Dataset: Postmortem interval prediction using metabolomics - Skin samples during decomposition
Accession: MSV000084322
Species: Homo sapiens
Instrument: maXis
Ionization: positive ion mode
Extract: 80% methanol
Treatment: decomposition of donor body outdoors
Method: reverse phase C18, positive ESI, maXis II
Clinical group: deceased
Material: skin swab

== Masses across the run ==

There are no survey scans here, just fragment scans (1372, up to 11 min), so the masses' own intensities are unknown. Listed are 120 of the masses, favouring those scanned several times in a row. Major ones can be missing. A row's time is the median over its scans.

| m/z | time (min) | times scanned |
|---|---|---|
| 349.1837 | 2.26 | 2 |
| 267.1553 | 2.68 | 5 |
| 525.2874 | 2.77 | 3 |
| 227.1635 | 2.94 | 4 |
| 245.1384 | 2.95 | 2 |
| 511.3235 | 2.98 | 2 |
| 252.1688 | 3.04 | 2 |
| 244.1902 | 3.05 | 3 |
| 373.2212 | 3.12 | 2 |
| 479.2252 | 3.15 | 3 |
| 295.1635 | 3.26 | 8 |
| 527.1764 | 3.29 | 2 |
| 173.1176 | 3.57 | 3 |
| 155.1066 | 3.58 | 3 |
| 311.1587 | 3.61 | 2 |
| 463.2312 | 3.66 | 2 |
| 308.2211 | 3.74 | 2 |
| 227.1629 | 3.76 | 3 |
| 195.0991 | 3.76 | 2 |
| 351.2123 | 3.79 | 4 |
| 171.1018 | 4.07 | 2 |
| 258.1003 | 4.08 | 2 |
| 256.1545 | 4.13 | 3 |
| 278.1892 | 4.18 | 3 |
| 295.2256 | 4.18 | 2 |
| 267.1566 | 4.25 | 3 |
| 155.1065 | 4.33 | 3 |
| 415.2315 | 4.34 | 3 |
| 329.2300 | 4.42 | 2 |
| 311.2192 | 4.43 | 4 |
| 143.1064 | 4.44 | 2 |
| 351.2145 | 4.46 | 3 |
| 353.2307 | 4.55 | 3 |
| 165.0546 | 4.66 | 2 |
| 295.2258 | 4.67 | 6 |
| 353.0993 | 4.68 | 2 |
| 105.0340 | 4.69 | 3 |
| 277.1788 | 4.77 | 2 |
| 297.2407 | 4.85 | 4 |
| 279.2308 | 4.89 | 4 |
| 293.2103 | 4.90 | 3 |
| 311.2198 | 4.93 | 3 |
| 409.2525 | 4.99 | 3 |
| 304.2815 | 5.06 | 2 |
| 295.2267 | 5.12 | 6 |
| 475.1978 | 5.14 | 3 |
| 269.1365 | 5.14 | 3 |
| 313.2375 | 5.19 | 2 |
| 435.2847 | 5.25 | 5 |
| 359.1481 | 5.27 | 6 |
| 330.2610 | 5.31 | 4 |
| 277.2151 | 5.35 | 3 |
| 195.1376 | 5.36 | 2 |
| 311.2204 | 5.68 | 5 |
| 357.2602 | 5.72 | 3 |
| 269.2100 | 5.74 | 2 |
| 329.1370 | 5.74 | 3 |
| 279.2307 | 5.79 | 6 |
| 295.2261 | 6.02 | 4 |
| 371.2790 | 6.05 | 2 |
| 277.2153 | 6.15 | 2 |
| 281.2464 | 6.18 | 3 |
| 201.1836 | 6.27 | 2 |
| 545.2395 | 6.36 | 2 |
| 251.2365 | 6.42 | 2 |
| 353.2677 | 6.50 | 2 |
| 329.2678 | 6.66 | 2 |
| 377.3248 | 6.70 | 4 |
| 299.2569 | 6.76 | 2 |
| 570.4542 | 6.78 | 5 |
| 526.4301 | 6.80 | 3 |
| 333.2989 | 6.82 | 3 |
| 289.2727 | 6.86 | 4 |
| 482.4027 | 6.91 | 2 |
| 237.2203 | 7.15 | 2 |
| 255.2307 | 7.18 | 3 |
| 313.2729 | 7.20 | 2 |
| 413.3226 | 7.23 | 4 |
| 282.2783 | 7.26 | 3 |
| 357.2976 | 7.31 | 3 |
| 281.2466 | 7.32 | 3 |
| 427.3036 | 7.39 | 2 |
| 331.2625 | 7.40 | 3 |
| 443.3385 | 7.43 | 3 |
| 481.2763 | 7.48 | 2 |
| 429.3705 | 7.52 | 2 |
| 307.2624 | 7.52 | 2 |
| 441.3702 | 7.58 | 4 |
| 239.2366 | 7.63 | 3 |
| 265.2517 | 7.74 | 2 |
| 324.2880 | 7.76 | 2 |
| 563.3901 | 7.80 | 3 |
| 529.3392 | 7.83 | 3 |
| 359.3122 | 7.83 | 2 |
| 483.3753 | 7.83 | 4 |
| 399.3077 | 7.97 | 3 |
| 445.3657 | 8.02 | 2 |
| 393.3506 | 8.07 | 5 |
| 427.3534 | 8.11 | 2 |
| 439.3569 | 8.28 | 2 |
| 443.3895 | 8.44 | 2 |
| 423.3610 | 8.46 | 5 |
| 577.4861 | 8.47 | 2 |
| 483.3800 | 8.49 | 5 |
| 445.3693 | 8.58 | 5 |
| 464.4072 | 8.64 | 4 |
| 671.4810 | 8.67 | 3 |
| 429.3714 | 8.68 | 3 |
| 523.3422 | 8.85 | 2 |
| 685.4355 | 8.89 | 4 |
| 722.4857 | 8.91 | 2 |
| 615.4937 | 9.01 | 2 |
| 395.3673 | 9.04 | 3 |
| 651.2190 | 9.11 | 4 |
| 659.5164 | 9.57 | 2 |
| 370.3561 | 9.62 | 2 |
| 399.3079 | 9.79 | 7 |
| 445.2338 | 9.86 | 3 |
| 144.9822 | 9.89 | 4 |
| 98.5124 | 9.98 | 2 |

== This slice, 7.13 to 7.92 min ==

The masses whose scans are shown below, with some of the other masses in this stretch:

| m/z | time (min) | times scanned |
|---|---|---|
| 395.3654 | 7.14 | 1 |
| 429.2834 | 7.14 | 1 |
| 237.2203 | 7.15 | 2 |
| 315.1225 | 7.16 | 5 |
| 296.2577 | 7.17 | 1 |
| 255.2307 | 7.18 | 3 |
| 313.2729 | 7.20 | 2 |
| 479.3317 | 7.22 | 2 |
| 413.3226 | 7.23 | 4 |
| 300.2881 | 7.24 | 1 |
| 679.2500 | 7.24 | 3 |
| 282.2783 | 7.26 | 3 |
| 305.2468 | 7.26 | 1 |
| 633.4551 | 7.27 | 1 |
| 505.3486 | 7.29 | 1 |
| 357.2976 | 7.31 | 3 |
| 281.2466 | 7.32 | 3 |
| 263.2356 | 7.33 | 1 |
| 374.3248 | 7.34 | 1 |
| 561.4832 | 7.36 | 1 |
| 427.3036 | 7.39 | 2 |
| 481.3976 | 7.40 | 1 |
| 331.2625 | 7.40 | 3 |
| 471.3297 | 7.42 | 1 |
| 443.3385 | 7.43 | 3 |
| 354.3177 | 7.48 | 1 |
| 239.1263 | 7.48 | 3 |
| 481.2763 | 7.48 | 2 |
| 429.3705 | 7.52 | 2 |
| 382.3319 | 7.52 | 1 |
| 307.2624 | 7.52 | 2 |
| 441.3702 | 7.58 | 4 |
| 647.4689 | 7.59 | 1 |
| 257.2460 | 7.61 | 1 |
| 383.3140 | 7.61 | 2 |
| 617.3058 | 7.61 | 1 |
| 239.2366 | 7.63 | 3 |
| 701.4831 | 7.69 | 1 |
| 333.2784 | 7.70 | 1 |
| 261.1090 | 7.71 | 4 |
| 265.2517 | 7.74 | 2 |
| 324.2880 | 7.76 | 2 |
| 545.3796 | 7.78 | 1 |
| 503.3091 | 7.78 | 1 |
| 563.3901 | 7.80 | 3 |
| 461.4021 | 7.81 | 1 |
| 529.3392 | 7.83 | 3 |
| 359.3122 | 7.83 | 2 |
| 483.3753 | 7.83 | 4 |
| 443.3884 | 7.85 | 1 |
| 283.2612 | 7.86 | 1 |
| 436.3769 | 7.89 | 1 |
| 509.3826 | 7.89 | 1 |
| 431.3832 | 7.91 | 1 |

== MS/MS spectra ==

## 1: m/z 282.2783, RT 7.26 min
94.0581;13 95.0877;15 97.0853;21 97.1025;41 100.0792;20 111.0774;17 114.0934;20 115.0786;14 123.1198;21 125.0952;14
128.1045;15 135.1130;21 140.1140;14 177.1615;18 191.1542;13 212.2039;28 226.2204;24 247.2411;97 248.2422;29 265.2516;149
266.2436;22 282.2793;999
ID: Ion formula C18H36NO+; adduct and structure open.
Assigned peaks:
m/z 97.1025 C7H13+
m/z 125.0952 C8H13O+
m/z 247.2411 C18H31+ (loss of H2O + NH3)
m/z 265.2516 C18H33O+ (loss of NH3)
m/z 282.2793 C18H36NO+ (precursor)

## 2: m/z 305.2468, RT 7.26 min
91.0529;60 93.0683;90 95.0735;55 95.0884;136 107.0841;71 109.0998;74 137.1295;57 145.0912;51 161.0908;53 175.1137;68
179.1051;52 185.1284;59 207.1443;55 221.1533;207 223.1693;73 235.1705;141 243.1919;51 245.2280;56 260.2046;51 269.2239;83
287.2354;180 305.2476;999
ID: Ion formula C20H33O2+; adduct and structure open.
Assigned peaks:
m/z 91.0529 C7H7+
m/z 93.0683 C7H9+
m/z 107.0841 C8H11+
m/z 109.0998 C8H13+
m/z 175.1137 C12H15O+
m/z 179.1051 C11H15O2+
m/z 221.1533 C14H21O2+ (loss of C6H12)
m/z 223.1693 C14H23O2+ (loss of C6H10)
m/z 235.1705 C15H23O2+ (loss of C5H10)
m/z 245.2280 C18H29+ (loss of C2H4O2)
m/z 269.2239 C20H29+ (loss of 2 H2O)
m/z 287.2354 C20H31O+ (loss of H2O)
m/z 305.2476 C20H33O2+ (precursor)

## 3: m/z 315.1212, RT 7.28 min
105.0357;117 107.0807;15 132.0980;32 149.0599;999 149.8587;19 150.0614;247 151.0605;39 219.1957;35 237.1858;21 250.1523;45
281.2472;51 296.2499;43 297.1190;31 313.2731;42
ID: Likely Diethylene glycol dibenzoate, O=C(OCCOCCOC(=O)c1ccccc1)c1ccccc1 (C18H18O5, [M+H]+). A better scan would help confirm this.
Assigned peaks:
m/z 149.0599 C9H9O2+
Chance of each structure for C18H18O5 [M+H]+:
Diethylene glycol dibenzoate, O=C(OCCOCCOC(=O)c1ccccc1)c1ccccc1: 0.87
something else: 0.13

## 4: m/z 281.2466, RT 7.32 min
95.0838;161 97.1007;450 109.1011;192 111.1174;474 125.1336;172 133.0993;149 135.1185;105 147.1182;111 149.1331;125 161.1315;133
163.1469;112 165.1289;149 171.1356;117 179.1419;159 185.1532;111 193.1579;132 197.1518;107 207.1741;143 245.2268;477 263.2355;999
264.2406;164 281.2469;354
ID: Ion C18H33O2+, likely [M+H]+ of C18H32O2; structure open. Class: Fatty Acyls.
Assigned peaks:
m/z 95.0838 C7H11+
m/z 97.1007 C7H13+
m/z 109.1011 C8H13+
m/z 111.1174 C8H15+
m/z 125.1336 C9H17+
m/z 135.1185 C10H15+
m/z 147.1182 C11H15+
m/z 149.1331 C11H17+
m/z 163.1469 C12H19+
m/z 165.1289 C11H17O+
m/z 179.1419 C12H19O+
m/z 185.1532 C11H21O2+ (loss of C7H12)
m/z 193.1579 C13H21O+ (loss of C5H12O)
m/z 197.1518 C12H21O2+ (loss of C6H12)
m/z 207.1741 C14H23O+ (loss of C4H10O)
m/z 245.2268 C18H29+ (loss of 2 H2O)
m/z 263.2355 C18H31O+ (loss of H2O)
m/z 281.2469 C18H33O2+ (precursor)

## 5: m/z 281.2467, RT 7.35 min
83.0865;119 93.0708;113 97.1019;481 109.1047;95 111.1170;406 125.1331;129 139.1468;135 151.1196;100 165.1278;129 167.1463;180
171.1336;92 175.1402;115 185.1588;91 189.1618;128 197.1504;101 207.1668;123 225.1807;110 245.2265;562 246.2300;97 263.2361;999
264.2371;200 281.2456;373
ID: Ion formula C18H33O2+; adduct and structure open. Class: Fatty Acyls.
Assigned peaks:
m/z 83.0865 C6H11+
m/z 93.0708 C7H9+
m/z 97.1019 C7H13+
m/z 111.1170 C8H15+
m/z 125.1331 C9H17+
m/z 139.1468 C10H19+
m/z 165.1278 C11H17O+
m/z 245.2265 C18H29+ (loss of 2 H2O)
m/z 263.2361 C18H31O+ (loss of H2O)
m/z 281.2456 C18H33O2+ (precursor)

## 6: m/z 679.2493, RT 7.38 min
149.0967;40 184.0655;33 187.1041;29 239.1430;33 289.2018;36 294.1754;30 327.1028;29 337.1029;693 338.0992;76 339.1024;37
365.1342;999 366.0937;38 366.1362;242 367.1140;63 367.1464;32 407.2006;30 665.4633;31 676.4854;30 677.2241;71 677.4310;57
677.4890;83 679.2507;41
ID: Formula: undetermined. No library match.

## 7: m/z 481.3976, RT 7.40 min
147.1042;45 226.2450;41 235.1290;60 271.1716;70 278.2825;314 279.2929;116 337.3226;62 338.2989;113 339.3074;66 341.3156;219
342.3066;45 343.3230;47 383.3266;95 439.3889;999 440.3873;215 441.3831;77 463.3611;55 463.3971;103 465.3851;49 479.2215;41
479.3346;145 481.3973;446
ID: Losses from the precursor: C2H2O to 439.3889. Formula candidates: C28H53N2O4+, score 0.20. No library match.

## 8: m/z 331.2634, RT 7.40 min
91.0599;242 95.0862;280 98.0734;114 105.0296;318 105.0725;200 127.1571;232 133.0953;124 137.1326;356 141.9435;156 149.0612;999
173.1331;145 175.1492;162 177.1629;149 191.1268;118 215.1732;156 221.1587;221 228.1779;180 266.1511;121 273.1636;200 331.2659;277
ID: Ion formula C22H35O2+; adduct and structure open. A better scan would help confirm this.

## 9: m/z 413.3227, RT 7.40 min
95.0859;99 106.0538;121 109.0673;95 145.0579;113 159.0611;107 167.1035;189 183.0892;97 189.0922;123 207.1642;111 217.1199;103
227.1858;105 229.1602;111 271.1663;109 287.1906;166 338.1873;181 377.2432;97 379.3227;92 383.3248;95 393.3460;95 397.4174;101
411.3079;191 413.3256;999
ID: Ion formula probably C22H46NaO5+. This ion alone may not settle the call.

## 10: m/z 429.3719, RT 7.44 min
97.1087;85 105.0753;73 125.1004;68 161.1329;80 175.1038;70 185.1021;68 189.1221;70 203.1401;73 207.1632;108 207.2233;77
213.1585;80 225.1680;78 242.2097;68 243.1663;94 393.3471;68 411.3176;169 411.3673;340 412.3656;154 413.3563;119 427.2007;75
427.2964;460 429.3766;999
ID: Ion formula probably C29H49O2+.

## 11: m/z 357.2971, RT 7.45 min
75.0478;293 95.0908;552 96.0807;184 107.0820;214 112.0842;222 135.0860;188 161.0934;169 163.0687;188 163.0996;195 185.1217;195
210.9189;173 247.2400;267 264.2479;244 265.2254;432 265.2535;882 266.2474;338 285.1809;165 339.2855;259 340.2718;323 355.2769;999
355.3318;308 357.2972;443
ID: Ion formula C21H41O4+; adduct and structure open. A better scan would help confirm this. Much of the strong signal is not assigned to this ion.

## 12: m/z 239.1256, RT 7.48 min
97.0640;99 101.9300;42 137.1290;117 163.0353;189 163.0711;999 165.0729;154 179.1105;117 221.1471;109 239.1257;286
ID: Ion formula C13H19O4+; adduct and structure open. A better scan would help confirm this. Much of the strong signal is not assigned to this ion.

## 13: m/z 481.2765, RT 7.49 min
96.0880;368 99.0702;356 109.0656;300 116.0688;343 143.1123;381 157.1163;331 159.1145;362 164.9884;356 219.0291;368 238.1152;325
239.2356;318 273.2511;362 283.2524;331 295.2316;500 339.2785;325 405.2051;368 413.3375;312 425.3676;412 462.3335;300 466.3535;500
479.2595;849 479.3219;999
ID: Ion formula probably C24H42NaO8+. This ion alone may not settle the call.

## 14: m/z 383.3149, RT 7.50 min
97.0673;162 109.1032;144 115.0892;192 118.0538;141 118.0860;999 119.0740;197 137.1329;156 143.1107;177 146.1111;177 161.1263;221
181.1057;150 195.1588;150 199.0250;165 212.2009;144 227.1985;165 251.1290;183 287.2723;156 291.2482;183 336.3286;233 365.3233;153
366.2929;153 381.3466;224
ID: By mass alone: 137.1329 C10H17+, 118.0860 C5H12NO2+. Formula: undetermined. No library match.

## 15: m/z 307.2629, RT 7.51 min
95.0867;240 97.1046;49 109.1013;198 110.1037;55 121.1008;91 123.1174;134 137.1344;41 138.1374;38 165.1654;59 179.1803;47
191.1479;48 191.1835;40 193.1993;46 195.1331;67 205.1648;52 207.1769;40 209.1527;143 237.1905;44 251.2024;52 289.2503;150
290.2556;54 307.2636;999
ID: Ion formula C20H35O2+; adduct and structure open.
Assigned peaks:
m/z 95.0867 C7H11+
m/z 109.1013 C8H13+
m/z 121.1008 C9H13+
m/z 123.1174 C9H15+
m/z 137.1344 C10H17+
m/z 165.1654 C12H21+
m/z 179.1803 C13H23+
m/z 209.1527 C13H21O2+ (loss of C7H14)
m/z 251.2024 C16H27O2+ (loss of C4H8)
m/z 289.2503 C20H33O+ (loss of H2O)
m/z 307.2636 C20H35O2+ (precursor)

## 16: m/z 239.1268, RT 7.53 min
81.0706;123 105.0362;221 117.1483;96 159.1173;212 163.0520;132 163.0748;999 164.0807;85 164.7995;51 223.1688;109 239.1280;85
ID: Ion C13H19O4+, likely [M+H]+ of C13H18O4; structure open. Class: Benzene and substituted derivatives. A better scan would help confirm this.
Assigned peaks:
m/z 81.0706 C6H9+
m/z 159.1173 C12H15+ (loss of CH4O4)
m/z 163.0748 C10H11O2+ (loss of C3H8O2)
m/z 239.1280 C13H19O4+ (precursor)

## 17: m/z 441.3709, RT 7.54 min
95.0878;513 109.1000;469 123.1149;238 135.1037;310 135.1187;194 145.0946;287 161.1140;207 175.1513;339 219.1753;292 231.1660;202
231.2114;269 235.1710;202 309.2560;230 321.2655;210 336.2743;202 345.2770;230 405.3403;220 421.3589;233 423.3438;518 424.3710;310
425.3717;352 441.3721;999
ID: Ion formula probably C30H49O2+. Much of the strong signal is not assigned to this ion.

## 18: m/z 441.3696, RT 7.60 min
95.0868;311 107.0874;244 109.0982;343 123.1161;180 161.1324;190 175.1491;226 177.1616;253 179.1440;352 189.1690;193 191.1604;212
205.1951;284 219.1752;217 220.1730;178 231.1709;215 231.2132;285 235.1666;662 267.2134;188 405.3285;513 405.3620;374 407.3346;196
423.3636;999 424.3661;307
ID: Losses from the precursor: H2O to 423.3636. By mass alone: 95.0868 C7H11+. Formula: undetermined. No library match.

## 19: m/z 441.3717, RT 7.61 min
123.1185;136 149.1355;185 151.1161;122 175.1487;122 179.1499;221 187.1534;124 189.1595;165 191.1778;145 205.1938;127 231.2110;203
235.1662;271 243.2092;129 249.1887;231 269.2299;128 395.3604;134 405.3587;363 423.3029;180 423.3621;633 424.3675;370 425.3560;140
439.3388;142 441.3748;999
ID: Ion formula C30H49O2+; adduct and structure open.

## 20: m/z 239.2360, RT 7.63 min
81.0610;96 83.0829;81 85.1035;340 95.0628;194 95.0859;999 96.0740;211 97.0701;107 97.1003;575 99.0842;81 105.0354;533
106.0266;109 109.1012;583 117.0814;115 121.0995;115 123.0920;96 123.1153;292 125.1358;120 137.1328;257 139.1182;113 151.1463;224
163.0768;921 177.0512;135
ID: Ion formula C16H31O+; adduct and structure open. A better scan would help confirm this.

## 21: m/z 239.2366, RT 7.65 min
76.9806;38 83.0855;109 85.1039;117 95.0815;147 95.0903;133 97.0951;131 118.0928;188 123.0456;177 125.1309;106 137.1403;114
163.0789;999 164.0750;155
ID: Ion formula probably C16H31O+. A better scan would help confirm this. Much of the strong signal is not assigned to this ion.

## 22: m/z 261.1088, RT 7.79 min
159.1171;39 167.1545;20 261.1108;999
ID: Ion C13H18NaO4+, likely [M+Na]+ of C13H18O4; structure open. This ion alone may not settle the call.
Assigned peaks:
m/z 159.1171 C12H15+
m/z 261.1108 C13H18NaO4+ (precursor)

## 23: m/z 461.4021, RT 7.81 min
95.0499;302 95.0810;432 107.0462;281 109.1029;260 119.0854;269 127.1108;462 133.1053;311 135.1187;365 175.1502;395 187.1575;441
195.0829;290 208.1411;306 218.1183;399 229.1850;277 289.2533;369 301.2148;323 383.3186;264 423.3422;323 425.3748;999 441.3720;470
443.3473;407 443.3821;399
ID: Ion formula probably C30H53O3+. A better scan would help confirm this. Much of the strong signal is not assigned to this ion.

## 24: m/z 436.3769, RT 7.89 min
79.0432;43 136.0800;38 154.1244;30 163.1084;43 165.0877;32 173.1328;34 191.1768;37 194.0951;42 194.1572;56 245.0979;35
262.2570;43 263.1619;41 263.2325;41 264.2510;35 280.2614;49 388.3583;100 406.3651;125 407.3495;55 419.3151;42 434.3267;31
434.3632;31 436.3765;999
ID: Losses from the precursor: CH2O to 406.3651. By mass alone: 154.1244 C9H16NO+. Formula: undetermined. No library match.

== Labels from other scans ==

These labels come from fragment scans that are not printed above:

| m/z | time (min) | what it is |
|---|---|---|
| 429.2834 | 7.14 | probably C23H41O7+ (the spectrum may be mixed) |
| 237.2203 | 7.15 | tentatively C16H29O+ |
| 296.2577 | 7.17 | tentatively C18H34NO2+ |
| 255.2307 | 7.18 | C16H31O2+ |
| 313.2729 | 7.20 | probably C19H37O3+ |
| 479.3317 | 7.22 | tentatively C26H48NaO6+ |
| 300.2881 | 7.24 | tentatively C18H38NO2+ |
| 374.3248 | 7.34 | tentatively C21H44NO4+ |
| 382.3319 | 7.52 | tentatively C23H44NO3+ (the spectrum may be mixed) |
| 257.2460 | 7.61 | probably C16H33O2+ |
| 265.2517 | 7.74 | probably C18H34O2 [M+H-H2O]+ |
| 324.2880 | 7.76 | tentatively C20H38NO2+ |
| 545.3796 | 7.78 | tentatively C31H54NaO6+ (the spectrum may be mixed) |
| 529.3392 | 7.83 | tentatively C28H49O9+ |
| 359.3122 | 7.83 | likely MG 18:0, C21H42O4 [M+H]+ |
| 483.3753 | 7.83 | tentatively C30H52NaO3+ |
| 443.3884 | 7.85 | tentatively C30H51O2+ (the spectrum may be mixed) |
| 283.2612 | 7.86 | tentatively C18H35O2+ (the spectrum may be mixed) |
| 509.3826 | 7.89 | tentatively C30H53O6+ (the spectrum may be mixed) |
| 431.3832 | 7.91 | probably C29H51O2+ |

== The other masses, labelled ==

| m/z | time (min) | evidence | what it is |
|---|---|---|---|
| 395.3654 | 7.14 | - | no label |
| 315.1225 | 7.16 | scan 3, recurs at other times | likely Diethylene glycol dibenzoate, C18H18O5 [M+H]+, usually a lab contaminant (perhaps background, or a peak's tail) |
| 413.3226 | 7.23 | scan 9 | tentatively C22H46NaO5+ |
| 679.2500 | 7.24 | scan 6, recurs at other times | no label (perhaps background, or a peak's tail) |
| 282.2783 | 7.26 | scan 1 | C18H36NO+ |
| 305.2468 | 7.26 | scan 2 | C20H33O2+ |
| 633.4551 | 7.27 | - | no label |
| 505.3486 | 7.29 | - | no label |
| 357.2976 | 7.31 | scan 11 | probably C21H41O4+ (the spectrum may be mixed) |
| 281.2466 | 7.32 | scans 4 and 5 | probably C18H32O2 [M+H]+ |
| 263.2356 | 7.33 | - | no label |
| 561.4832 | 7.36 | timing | probably [2M+H]+ of the molecule that gives 281.2466 (C18H32O2) |
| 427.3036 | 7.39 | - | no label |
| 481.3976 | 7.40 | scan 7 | no label |
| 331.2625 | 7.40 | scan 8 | probably C22H35O2+ |
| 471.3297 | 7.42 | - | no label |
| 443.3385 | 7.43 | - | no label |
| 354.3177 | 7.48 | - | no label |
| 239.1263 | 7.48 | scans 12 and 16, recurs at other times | probably C13H18O4 [M+H]+ (perhaps background, or a peak's tail) |
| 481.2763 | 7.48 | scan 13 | tentatively C24H42NaO8+ |
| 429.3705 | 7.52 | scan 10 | tentatively C29H49O2+ |
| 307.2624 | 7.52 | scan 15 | C20H35O2+ |
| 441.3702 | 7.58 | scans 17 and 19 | tentatively C30H49O2+ (the spectrum may be mixed) |
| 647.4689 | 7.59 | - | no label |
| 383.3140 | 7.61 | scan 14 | no label |
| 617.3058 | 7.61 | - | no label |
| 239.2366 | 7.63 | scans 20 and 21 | probably C16H31O+ |
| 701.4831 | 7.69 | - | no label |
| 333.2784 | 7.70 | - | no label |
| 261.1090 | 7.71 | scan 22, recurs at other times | probably C13H18O4 [M+Na]+ (perhaps background, or a peak's tail) |
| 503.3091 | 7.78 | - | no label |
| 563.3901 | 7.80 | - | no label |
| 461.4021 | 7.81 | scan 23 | tentatively C30H53O3+ (the spectrum may be mixed) |
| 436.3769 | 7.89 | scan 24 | no label |

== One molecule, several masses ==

- At 7.32 min, 2 masses probably come from one molecule, C18H32O2: 281.2466 [M+H]+ and 561.4832 [2M+H]+.